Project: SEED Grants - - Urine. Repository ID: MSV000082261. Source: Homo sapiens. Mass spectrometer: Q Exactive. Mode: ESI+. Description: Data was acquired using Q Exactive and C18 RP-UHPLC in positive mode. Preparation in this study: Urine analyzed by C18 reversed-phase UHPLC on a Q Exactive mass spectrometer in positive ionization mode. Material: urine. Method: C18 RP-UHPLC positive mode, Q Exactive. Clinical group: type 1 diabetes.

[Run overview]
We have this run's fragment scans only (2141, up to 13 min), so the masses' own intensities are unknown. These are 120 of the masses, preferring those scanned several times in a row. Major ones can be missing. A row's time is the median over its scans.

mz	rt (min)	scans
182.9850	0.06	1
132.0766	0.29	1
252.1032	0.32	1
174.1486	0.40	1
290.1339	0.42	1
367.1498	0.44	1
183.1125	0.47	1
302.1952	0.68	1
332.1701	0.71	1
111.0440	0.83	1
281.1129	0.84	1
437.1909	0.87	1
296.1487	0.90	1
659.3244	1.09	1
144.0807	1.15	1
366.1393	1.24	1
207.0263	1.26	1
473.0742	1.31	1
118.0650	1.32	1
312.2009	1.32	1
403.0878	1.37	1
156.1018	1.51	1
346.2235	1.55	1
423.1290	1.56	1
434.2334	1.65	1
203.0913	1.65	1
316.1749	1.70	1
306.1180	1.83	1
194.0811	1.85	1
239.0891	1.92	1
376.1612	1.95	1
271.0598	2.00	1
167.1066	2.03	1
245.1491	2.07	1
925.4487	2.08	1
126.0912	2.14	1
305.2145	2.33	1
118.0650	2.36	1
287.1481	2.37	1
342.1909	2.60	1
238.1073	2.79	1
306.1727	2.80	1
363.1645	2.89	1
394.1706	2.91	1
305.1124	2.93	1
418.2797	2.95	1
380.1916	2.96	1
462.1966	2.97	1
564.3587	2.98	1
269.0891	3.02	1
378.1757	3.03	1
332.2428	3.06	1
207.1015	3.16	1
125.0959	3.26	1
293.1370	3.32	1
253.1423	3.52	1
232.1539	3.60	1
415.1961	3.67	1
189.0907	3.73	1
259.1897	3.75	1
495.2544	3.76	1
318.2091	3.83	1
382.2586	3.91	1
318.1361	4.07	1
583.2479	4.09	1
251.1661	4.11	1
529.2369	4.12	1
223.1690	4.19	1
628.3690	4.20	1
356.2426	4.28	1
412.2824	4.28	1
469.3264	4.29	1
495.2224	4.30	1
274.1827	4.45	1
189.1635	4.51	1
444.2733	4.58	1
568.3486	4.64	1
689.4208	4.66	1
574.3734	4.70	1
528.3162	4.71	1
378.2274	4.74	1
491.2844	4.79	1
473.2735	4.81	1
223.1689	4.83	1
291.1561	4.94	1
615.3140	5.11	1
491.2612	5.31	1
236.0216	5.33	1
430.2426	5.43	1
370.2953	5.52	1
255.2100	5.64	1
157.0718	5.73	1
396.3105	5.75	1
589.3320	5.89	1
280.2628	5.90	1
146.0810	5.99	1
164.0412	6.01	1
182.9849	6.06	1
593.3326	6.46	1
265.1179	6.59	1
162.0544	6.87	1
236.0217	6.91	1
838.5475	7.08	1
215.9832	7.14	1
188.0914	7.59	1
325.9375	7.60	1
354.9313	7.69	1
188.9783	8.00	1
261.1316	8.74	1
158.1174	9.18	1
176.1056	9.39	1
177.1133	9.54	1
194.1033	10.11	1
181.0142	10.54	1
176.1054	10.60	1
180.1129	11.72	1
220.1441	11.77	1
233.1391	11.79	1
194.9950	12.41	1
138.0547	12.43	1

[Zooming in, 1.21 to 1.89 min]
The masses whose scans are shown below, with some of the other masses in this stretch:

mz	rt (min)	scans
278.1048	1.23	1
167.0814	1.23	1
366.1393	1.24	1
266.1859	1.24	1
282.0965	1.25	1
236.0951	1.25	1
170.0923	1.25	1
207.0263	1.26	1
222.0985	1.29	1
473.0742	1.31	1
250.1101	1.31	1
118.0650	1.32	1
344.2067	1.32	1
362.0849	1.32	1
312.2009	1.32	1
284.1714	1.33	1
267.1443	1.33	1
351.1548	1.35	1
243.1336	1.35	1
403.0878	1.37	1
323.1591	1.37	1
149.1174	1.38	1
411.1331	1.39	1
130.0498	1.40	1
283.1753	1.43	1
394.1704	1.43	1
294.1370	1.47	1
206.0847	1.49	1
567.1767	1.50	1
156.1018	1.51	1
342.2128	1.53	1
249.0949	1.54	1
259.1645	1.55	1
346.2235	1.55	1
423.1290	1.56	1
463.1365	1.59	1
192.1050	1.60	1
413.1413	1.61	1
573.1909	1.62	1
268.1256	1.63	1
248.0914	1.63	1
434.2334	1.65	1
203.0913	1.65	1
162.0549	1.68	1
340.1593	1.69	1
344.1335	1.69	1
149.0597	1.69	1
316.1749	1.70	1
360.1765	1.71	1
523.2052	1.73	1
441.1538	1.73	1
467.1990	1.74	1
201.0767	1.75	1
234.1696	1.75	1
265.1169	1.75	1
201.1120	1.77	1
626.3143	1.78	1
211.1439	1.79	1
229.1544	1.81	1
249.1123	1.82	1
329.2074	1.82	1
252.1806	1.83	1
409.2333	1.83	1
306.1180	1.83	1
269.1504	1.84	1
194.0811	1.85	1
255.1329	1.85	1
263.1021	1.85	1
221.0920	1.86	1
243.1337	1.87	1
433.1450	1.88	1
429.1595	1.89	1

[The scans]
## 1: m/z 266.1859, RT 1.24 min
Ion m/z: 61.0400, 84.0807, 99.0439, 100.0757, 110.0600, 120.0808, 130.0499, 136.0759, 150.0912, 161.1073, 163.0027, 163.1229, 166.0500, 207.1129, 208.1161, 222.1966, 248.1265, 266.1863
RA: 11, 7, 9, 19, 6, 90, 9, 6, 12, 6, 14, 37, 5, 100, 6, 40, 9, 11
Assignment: Precursor loses CO2 to 222.1966, C3H9N to 207.1129. Small ions: 163.1229 C10H15N2+, 161.1073 C10H13N2+, 150.0912 C9H12NO+, 136.0759 C8H10NO+, 120.0808 C8H10N+, 110.0600 C6H8NO+, 100.0757 C5H10NO+, 99.0439 C5H7O2+, 84.0807 C5H10N+. Possible markers: 120.0808 (phenylalanine immonium). Candidate ion formulas, none certain: C14H24N3O2+ 0.42. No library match.

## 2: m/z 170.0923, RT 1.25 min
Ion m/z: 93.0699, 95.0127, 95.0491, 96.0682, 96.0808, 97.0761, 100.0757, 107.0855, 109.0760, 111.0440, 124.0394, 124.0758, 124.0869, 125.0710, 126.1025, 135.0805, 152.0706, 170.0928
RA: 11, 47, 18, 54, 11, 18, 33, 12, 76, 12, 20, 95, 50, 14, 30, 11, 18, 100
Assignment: C7H12N3O2+; most likely C7H11N3O2 as [M+H]+. No structure assigned.
Peak formulas, by exact mass:
- 170.0928: C7H12N3O2+ (precursor)
- 126.1025: C6H12N3+ (loss of CO2)
- 125.0710: C6H9N2O+ (loss of CH3NO)
- 124.0869: C6H10N3+ (loss of CH2O2)
- 124.0394: C6H6NO2+ (loss of CH6N2)
- 111.0440: C6H7O2+ (loss of CH5N3)
- 109.0760: C6H9N2+ (loss of CH3NO2)
- 100.0757: C5H10NO+ (loss of C2H2N2O)
- 97.0761: C5H9N2+ (loss of C2H3NO2)
- 96.0808: C6H10N+ (loss of CH2N2O2)
- 95.0491: C6H7O+ (loss of CH5N3O)
- 95.0127: C5H3O2+ (loss of C2H9N3)
Candidates for C7H11N3O2 [M+H]+, with the chance of each:
- 3-methylhistidine, Cn1cncc1CC(N)C(=O)O 28%
- 1-Methyl-L-histidine, Cn1cnc(CC(N)C(=O)O)c1 11%
- something else 61%

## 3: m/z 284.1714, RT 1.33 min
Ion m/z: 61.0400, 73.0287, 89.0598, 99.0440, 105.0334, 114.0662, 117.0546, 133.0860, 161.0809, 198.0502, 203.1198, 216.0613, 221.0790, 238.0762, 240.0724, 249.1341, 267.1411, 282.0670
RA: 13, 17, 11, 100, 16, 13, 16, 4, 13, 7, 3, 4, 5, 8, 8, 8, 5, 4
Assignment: Candidate ion formulas, none certain: C12H22N5O3+ 0.78. If right, neutral C12H21N5O3, [M+H]+. If C12H22N5O3+: peaks explained: 249.1341 C12H17N4O2+, 117.0546 C5H9O3+, 114.0662 C4H8N3O+, 105.0334 C7H5O+, 99.0440 C5H7O2+, 73.0287 C3H5O2+. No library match.

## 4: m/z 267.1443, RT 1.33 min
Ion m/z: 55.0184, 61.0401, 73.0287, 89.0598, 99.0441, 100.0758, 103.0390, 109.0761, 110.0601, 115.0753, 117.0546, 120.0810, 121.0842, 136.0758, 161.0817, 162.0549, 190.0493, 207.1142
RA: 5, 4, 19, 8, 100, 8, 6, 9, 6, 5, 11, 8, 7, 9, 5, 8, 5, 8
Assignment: Small ions: 136.0758 C8H10NO+, 120.0810 C8H10N+, 117.0546 C5H9O3+, 110.0601 C6H8NO+, 109.0761 C6H9N2+, 103.0390 C4H7O3+, 100.0758 C5H10NO+, 89.0598 C4H9O2+, 73.0287 C3H5O2+. Candidate ion formulas, none certain: C12H19N4O3+ 0.24. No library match.

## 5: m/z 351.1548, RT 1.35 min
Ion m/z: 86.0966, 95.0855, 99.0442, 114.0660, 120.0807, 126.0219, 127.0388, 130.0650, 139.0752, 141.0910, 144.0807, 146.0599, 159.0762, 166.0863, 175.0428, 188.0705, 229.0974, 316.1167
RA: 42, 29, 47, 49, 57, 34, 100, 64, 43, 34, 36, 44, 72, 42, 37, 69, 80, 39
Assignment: C17H23N2O6+; most likely C17H22N2O6 as [M+H]+. No structure assigned.
Peak formulas, by exact mass:
- 316.1167: C17H18NO5+ (loss of H2O + NH3)
- 229.0974: C13H13N2O2+ (loss of C4H10O4)
- 188.0705: C11H10NO2+ (loss of C6H13NO4)
- 166.0863: C9H12NO2+ (loss of C8H11NO4)
- 159.0762: C6H11N2O3+ (loss of C11H12O3)
- 146.0599: C9H8NO+
- 144.0807: C10H10N+
- 141.0910: C8H13O2+
- 139.0752: C8H11O2+
- 130.0650: C9H8N+
- 127.0388: C6H7O3+
- 120.0807: C8H10N+
- 99.0442: C5H7O2+
- 95.0855: C7H11+
- 86.0966: C5H12N+

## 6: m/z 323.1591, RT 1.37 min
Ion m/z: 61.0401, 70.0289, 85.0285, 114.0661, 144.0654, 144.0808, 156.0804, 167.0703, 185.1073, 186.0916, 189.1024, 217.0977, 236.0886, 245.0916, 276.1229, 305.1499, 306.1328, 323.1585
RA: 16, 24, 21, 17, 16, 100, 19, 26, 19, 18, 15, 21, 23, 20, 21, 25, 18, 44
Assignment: Best ion formula, uncertain: C16H23N2O5+.
Peak formulas, by exact mass:
- 323.1585: C16H23N2O5+ (precursor)
- 306.1328: C16H20NO5+ (loss of NH3)
- 305.1499: C16H21N2O4+ (loss of H2O)
- 276.1229: C15H18NO4+ (loss of CH5NO)
- 245.0916: C13H13N2O3+
- 217.0977: C12H13N2O2+ (loss of C4H10O3)
- 189.1024: C11H13N2O+ (loss of C5H10O4)
- 186.0916: C12H12NO+ (loss of C4H11NO4)
- 185.1073: C12H13N2+ (loss of C4H10O5)
- 167.0703: C9H11O3+ (loss of C7H12N2O2)
- 156.0804: C11H10N+ (loss of C5H13NO5)
- 144.0808: C10H10N+ (loss of C6H13NO5)
- 144.0654: C6H10NO3+ (loss of C10H13NO2)
- 85.0285: C4H5O2+
- 70.0289: C3H4NO+
Candidates, with the chance of each:
- 2-(hydroxymethyl)-6-(naphthalen-1-ylamino)oxane-3,4,5-triol, OCC1OC(Nc2cccc3ccccc23)C(O)C(O)C1O as [M+NH4]+ 15%
- NCCc1cn(C2OC(CO)C(O)C(O)C2O)c2ccccc12 as [M+H]+ 12%
- something else 73%

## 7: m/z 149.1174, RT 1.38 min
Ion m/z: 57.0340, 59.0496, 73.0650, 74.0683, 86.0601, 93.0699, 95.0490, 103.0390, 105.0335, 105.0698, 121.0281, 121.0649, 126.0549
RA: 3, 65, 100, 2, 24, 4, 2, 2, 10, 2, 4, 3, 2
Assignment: C7H17O3+; most likely C7H16O3 as [M+H]+. No structure assigned. Class: Organooxygen compounds.
Peak formulas, by exact mass:
- 73.0650: C4H9O+ (loss of C3H8O2)
- 59.0496: C3H7O+ (loss of C4H10O2)

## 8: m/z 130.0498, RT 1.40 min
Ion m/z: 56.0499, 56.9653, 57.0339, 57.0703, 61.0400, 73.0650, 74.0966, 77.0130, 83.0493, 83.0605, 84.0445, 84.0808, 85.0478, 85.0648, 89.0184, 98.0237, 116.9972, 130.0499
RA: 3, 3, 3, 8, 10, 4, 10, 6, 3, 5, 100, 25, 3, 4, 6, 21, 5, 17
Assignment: Composition C5H8NO3+; not identified further.
Peak formulas, by exact mass:
- 130.0499: C5H8NO3+ (precursor)
- 98.0237: C4H4NO2+ (loss of CH4O)
- 84.0445: C4H6NO+ (loss of CH2O2)

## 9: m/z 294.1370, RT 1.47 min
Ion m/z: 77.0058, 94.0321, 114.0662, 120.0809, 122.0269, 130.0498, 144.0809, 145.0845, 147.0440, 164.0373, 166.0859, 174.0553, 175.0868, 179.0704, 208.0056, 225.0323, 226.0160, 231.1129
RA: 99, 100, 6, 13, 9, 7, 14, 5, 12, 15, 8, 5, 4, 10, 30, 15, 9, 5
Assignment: Small ions: 144.0809 C10H10N+, 130.0498 C5H8NO3+, 120.0809 C8H10N+, 114.0662 C4H8N3O+. Candidate ion formulas, none certain: C12H24NO5S+ 0.11. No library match.

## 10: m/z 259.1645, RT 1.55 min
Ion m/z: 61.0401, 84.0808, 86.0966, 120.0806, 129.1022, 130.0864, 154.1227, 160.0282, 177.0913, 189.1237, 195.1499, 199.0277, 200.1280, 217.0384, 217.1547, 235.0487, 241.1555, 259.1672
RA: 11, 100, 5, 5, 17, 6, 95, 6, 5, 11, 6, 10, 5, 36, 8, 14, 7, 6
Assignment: C12H23N2O4+; most likely C12H22N2O4 as [M+H]+. No structure assigned. Class: Carboxylic acids and derivatives.
Peak formulas, by exact mass:
- 259.1672: C12H23N2O4+ (precursor)
- 241.1555: C12H21N2O3+ (loss of H2O)
- 217.1547: C10H21N2O3+ (loss of C2H2O)
- 200.1280: C10H18NO3+ (loss of C2H5NO)
- 195.1499: C11H19N2O+ (loss of CH2O2 + H2O)
- 189.1237: C8H17N2O3+ (loss of C4H6O)
- 177.0913: C11H13O2+
- 154.1227: C9H16NO+ (loss of C3H7NO3)
- 130.0864: C6H12NO2+ (loss of C6H11NO2)
- 129.1022: C6H13N2O+ (loss of C6H10O3)
- 120.0806: C8H10N+
- 86.0966: C5H12N+ (loss of C7H11NO4)
- 84.0808: C5H10N+ (loss of C7H13NO4)
Candidates for C12H22N2O4 [M+H]+, with the chance of each:
- CCCC(=O)NCCCCC(NC(C)=O)C(=O)O (in silico) 12%
- something else 88%

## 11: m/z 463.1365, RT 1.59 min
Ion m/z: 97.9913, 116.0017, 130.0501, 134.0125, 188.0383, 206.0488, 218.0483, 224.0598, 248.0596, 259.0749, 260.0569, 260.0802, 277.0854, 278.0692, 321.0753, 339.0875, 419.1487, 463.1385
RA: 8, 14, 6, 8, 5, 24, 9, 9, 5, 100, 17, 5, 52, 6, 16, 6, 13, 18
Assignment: Precursor loses C8H13NO5 to 260.0569. Small ions: 130.0501 C5H8NO3+. Formula: undetermined. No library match.

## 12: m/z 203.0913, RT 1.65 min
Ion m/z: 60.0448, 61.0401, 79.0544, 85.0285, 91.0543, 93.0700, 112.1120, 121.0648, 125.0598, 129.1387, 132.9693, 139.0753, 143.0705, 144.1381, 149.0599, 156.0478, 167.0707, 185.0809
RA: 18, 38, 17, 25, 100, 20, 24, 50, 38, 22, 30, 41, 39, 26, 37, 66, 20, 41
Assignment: Composition C9H15O5+; not identified further.
Peak formulas, by exact mass:
- 185.0809: C9H13O4+ (loss of H2O)
- 167.0707: C9H11O3+ (loss of 2 H2O)
- 149.0599: C9H9O2+ (loss of 3 H2O)
- 143.0705: C7H11O3+ (loss of C2H4O2)
- 139.0753: C8H11O2+ (loss of CH2O2 + H2O)
- 125.0598: C7H9O2+ (loss of C2H6O3)
- 121.0648: C8H9O+
- 93.0700: C7H9+ (loss of C2H6O5)
- 91.0543: C7H7+
- 85.0285: C4H5O2+ (loss of C5H10O3)
- 79.0544: C6H7+ (loss of C3H8O5)

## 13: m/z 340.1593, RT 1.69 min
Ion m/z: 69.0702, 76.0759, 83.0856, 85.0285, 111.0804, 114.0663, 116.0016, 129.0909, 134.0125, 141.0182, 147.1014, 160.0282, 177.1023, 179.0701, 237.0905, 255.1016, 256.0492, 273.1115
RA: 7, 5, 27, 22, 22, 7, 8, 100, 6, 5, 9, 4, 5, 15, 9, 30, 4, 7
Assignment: C13H26NO9+; most likely C13H22O9 as [M+NH4]+. No structure assigned.
Peak formulas, by exact mass:
- 179.0701: C10H11O3+
- 147.1014: C7H15O3+ (loss of C6H11NO6)
- 141.0182: C6H5O4+
- 129.0909: C7H13O2+
- 111.0804: C7H11O+
- 85.0285: C4H5O2+
- 83.0856: C6H11+
- 69.0702: C5H9+

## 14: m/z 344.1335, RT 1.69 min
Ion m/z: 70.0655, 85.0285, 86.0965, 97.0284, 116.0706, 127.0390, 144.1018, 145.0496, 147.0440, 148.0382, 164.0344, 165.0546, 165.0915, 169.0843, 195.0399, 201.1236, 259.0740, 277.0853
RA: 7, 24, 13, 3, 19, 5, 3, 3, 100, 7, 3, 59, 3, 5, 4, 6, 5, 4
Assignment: Composition C15H22NO8+; not identified further. Class: Organooxygen compounds.
Peak formulas, by exact mass:
- 165.0546: C9H9O3+ (loss of C6H13NO5)
- 147.0440: C9H7O2+ (loss of C6H15NO6)
- 127.0390: C6H7O3+
- 85.0285: C4H5O2+

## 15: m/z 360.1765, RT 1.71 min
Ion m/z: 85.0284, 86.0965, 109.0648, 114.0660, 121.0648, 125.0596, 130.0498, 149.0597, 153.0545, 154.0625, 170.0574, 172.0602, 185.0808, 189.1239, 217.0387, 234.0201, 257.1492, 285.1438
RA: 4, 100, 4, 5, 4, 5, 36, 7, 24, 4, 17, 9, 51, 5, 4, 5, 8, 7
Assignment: C15H26N3O7+; most likely C15H25N3O7 as [M+H]+. No structure assigned.
Peak formulas, by exact mass:
- 285.1438: C13H21N2O5+ (loss of C2H5NO2)
- 257.1492: C12H21N2O4+ (loss of C3H5NO3)
- 189.1239: C8H17N2O3+ (loss of C7H9NO4)
- 185.0808: C9H13O4+ (loss of C6H13N3O3)
- 172.0602: C7H10NO4+ (loss of C8H16N2O3)
- 170.0574: C8H10O4+•
- 153.0545: C8H9O3+
- 149.0597: C9H9O2+
- 130.0498: C5H8NO3+
- 125.0596: C7H9O2+
- 114.0660: C4H8N3O+
- 86.0965: C5H12N+
- 85.0284: C4H5O2+
Candidates for C15H25N3O7 [M+H]+, with the chance of each:
- CC(=O)NC(CCC(=O)NC(CC(C)C)C(=O)NCC(=O)O)C(=O)O (in silico) 12%
- something else 88%

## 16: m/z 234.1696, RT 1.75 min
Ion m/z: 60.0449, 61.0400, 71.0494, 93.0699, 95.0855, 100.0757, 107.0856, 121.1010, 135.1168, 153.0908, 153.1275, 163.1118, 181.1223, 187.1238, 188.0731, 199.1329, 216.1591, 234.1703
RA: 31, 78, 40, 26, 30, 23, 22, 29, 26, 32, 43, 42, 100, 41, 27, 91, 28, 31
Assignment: Composition C11H24NO4+; not identified further.
Peak formulas, by exact mass:
- 234.1703: C11H24NO4+ (precursor)
- 216.1591: C11H22NO3+ (loss of H2O)
- 199.1329: C11H19O3+ (loss of H2O + NH3)
- 181.1223: C11H17O2+ (loss of 2 H2O + NH3)
- 163.1118: C11H15O+
- 153.1275: C10H17O+
- 153.0908: C9H13O2+
- 135.1168: C10H15+
- 121.1010: C9H13+
- 107.0856: C8H11+
- 95.0855: C7H11+
- 93.0699: C7H9+
- 71.0494: C4H7O+ (loss of C7H17NO3)

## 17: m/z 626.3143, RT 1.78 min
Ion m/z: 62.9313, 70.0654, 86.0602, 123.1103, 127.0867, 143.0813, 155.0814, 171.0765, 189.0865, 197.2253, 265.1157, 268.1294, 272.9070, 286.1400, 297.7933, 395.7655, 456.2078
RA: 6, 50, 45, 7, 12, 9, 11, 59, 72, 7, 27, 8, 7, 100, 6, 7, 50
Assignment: C27H44N7O10+; most likely C27H43N7O10 as [M+H]+. No structure assigned. Class: Polypeptides.
Peak formulas, by exact mass:
- 456.2078: C19H30N5O8+ (loss of C8H14N2O2)
- 197.2253: C14H29+
- 189.0865: C7H13N2O4+
- 171.0765: C7H11N2O3+
- 155.0814: C7H11N2O2+
- 143.0813: C6H11N2O2+
- 127.0867: C6H11N2O+
- 86.0602: C4H8NO+
- 70.0654: C4H8N+

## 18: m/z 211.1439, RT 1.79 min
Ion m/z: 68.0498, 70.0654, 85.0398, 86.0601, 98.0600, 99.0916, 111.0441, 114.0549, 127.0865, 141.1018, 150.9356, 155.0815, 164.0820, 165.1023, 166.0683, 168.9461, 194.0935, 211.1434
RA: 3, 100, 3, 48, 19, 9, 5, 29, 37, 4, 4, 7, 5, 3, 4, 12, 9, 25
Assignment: C11H19N2O2+; most likely C11H18N2O2 as [M+H]+. No structure assigned. Class: Carboxylic acids and derivatives.
Peak formulas, by exact mass:
- 211.1434: C11H19N2O2+ (precursor)
- 155.0815: C7H11N2O2+ (loss of C4H8)
- 127.0865: C6H11N2O+ (loss of C5H8O)
- 114.0549: C5H8NO2+ (loss of C6H11N)
- 111.0441: C6H7O2+ (loss of C5H12N2)
- 99.0916: C5H11N2+ (loss of C6H8O2)
- 98.0600: C5H8NO+ (loss of C6H11NO)
- 86.0601: C4H8NO+ (loss of C7H11NO)
- 70.0654: C4H8N+ (loss of C7H11NO2)

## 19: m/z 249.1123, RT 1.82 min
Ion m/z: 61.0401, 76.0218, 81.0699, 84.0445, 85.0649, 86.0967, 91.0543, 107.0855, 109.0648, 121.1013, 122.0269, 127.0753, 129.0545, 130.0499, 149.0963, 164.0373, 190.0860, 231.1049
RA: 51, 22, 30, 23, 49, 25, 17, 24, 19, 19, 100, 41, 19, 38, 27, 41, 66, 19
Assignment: Small ions: 149.0963 C10H13O+, 129.0545 C6H9O3+, 127.0753 C7H11O2+, 121.1013 C9H13+, 109.0648 C7H9O+, 107.0855 C8H11+, 91.0543 C7H7+, 86.0967 C5H12N+, 85.0649 C5H9O+, 84.0445 C4H6NO+, 81.0699 C6H9+. Possible markers: 91.0543 (benzyl or tropylium), 86.0967 (leucine or isoleucine immonium), 84.0445 (glutamate or glutamine fragment). Formula: undetermined. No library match.

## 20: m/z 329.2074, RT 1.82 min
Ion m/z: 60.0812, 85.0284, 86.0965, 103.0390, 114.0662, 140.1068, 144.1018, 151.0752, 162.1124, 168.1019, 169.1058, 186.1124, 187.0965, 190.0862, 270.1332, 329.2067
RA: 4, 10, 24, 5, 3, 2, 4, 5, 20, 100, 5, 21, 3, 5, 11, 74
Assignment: C16H29N2O5+; most likely C16H28N2O5 as [M+H]+. No structure assigned.
Peak formulas, by exact mass:
- 329.2067: C16H29N2O5+ (precursor)
- 270.1332: C13H20NO5+ (loss of C3H9N)
- 186.1124: C9H16NO3+ (loss of C7H13NO2)
- 168.1019: C9H14NO2+ (loss of C7H15NO3)
- 162.1124: C7H16NO3+ (loss of C9H13NO2)
- 151.0752: C9H11O2+ (loss of C7H18N2O3)
- 103.0390: C4H7O3+
- 86.0965: C5H12N+
- 85.0284: C4H5O2+
Candidates for C16H28N2O5 [M+H]+, with the chance of each:
- C[N+](C)(C)CC(CC(=O)[O-])OC(=O)CCC(=O)N1CCCCC1 (in silico) 18%
- something else 82%

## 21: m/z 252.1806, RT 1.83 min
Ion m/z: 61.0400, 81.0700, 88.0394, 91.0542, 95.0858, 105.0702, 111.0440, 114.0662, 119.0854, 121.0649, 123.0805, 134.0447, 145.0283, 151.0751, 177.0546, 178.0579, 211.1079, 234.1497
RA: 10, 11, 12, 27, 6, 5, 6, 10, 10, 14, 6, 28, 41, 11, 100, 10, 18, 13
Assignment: Best ion formula, uncertain: C11H26NO5+. Another ion of the same compound would help confirm this. Some main peaks are unassigned, so the spectrum may be mixed.

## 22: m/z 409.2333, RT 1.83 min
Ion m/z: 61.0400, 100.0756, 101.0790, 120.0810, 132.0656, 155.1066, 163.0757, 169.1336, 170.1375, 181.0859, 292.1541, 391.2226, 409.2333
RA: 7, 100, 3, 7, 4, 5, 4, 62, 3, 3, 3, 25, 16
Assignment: Precursor loses H2O to 391.2226. Candidate ion formulas, none certain: C21H33N2O6+ 0.80. If right, neutral C21H32N2O6, [M+H]+. If C21H33N2O6+: peaks explained: 391.2226 C21H31N2O5+, 169.1336 C9H17N2O+, 163.0757 C10H11O2+, 155.1066 C9H15O2+, 120.0810 C8H10N+, 100.0756 C5H10NO+. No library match.

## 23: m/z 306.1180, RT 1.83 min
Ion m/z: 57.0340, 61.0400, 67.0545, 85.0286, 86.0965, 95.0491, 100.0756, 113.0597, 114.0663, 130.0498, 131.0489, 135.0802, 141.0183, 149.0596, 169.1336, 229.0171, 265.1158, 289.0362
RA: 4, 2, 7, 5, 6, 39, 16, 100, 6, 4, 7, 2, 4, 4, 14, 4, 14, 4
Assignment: Candidate ion formulas, none certain: C12H20NO8+ 0.88. If C12H20NO8+: assigned product ions: 149.0596 C9H9O2+, 141.0183 C6H5O4+, 131.0489 C9H7O+, 113.0597 C6H9O2+, 95.0491 C6H7O+, 85.0286 C4H5O2+, 67.0545 C5H7+. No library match.

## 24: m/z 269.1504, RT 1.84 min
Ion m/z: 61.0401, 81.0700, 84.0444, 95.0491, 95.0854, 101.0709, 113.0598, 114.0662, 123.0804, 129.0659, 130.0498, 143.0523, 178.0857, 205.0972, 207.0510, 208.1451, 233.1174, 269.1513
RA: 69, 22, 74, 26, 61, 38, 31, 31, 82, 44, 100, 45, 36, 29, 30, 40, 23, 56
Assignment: Candidate ion formulas, none certain: C13H21N2O4+ 0.67. If right, neutral C13H20N2O4, [M+H]+. If C13H21N2O4+: fragments: 205.0972 C11H13N2O2+, 178.0857 C10H12NO2+, 130.0498 C5H8NO3+, 129.0659 C5H9N2O2+, 123.0804 C8H11O+, 113.0598 C6H9O2+, 101.0709 C4H9N2O+, 95.0854 C7H11+, 95.0491 C6H7O+, 84.0444 C4H6NO+, 81.0700 C6H9+. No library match. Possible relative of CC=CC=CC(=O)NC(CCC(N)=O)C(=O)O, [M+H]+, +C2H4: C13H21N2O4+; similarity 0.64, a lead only.

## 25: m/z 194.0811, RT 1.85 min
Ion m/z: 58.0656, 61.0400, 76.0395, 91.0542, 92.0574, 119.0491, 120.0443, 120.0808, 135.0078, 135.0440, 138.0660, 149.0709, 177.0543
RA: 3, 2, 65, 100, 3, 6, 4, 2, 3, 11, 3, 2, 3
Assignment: Phenylacetylglycine, C10H11NO3, [M+H]+, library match (level 2). SMILES C(C(O)=NCC(=O)O)c1ccccc1.
Peak formulas, by exact mass:
- 135.0440: C8H7O2+ (loss of C2H5NO)
- 120.0808: C8H10N+ (loss of C2H2O3)
- 91.0542: C7H7+ benzyl/tropylium
- 76.0395: C2H6NO2+ (loss of C8H6O)
- 58.0656: C3H8N+ (loss of C7H4O3)

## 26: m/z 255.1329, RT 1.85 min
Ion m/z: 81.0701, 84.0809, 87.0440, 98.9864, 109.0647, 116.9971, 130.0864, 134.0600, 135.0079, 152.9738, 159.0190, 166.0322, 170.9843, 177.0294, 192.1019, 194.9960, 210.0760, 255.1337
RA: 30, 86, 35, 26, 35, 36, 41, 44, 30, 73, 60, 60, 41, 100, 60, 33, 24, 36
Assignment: C12H19N2O4+; most likely C12H18N2O4 as [M+H]+. No structure assigned. Class: Carboxylic acids and derivatives.
Peak formulas, by exact mass:
- 255.1337: C12H19N2O4+ (precursor)
- 210.0760: C10H12NO4+ (loss of C2H7N)
- 192.1019: C11H14NO2+ (loss of CH5NO2)
- 134.0600: C8H8NO+ (loss of C4H11NO3)
- 130.0864: C6H12NO2+ (loss of C6H7NO2)
- 109.0647: C7H9O+ (loss of C5H10N2O3)
- 87.0440: C4H7O2+ (loss of C8H12N2O2)
- 84.0809: C5H10N+ (loss of C7H9NO4)
- 81.0701: C6H9+ (loss of C6H10N2O4)
Candidates for C12H18N2O4 [M+H]+, with the chance of each:
- CCC=CC=CC(=O)NC(CCC(N)=O)C(=O)O (in silico) 12%
- something else 88%

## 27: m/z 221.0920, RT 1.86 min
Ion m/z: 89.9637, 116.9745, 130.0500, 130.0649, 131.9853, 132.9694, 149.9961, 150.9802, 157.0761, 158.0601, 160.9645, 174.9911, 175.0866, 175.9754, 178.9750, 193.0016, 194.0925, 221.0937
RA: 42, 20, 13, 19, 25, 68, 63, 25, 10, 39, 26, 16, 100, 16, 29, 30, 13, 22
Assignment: C11H13N2O3+; most likely C11H12N2O3 as [M+H]+. No structure assigned. Some main peaks are unassigned, so the spectrum may be mixed.

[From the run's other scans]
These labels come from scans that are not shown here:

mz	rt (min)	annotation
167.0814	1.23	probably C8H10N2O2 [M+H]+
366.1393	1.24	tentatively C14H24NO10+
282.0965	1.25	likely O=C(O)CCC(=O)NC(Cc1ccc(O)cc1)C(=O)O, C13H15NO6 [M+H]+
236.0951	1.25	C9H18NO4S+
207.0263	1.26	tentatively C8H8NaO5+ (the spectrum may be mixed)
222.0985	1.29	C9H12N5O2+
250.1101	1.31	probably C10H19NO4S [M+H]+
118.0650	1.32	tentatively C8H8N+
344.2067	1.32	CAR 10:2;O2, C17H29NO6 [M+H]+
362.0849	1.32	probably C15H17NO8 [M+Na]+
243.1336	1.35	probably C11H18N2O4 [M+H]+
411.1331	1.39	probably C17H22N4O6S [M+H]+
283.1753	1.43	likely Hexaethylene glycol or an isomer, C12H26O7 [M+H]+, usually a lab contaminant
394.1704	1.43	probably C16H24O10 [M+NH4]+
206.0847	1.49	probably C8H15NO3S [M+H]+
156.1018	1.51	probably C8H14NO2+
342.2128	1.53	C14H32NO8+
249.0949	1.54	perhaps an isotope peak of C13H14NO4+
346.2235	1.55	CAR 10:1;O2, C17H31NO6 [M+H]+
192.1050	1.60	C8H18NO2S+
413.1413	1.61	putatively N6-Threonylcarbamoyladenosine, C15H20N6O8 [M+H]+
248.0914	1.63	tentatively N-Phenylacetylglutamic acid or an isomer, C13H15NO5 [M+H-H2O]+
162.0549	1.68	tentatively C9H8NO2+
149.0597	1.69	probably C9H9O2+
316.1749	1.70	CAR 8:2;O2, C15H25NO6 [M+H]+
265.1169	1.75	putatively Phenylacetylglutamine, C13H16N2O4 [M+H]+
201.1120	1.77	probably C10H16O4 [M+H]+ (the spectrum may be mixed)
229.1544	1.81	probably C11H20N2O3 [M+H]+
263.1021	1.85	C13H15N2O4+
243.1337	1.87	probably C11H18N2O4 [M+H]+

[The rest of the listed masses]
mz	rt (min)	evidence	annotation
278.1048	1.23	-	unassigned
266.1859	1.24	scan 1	unassigned
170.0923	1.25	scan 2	probably C7H11N3O2 [M+H]+
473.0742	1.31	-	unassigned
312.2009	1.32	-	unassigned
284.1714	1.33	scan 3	unassigned
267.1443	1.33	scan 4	unassigned
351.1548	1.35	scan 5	probably C17H22N2O6 [M+H]+
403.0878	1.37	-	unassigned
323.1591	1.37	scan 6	tentatively C16H23N2O5+
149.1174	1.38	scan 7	probably C7H16O3 [M+H]+
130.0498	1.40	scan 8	C5H8NO3+
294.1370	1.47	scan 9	unassigned
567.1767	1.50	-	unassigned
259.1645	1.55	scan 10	probably C12H22N2O4 [M+H]+
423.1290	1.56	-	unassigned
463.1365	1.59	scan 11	unassigned
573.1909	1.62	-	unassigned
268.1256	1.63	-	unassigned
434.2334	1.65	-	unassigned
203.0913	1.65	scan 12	C9H15O5+
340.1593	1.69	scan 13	probably C13H22O9 [M+NH4]+
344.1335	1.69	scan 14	C15H22NO8+
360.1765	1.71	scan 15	probably C15H25N3O7 [M+H]+
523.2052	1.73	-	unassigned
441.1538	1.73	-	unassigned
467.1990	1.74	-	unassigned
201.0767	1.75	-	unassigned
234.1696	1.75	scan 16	C11H24NO4+
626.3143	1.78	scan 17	probably C27H43N7O10 [M+H]+
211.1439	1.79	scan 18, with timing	probably [M+H-H2O]+ of the molecule that gives 229.1544 (C11H20N2O3)
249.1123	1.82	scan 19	unassigned
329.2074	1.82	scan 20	probably C16H28N2O5 [M+H]+
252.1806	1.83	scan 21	tentatively C11H26NO5+ (the spectrum may be mixed)
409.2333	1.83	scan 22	unassigned
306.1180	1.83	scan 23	unassigned
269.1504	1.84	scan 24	unassigned
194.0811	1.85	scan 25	putatively Phenylacetylglycine, C10H11NO3 [M+H]+
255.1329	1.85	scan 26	probably C12H18N2O4 [M+H]+
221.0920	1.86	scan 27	probably C11H12N2O3 [M+H]+ (the spectrum may be mixed)
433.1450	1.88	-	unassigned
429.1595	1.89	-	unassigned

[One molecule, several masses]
- At 1.81 min, 2 masses probably come from one molecule, C11H20N2O3: 229.1544 [M+H]+ and 211.1439 [M+H-H2O]+.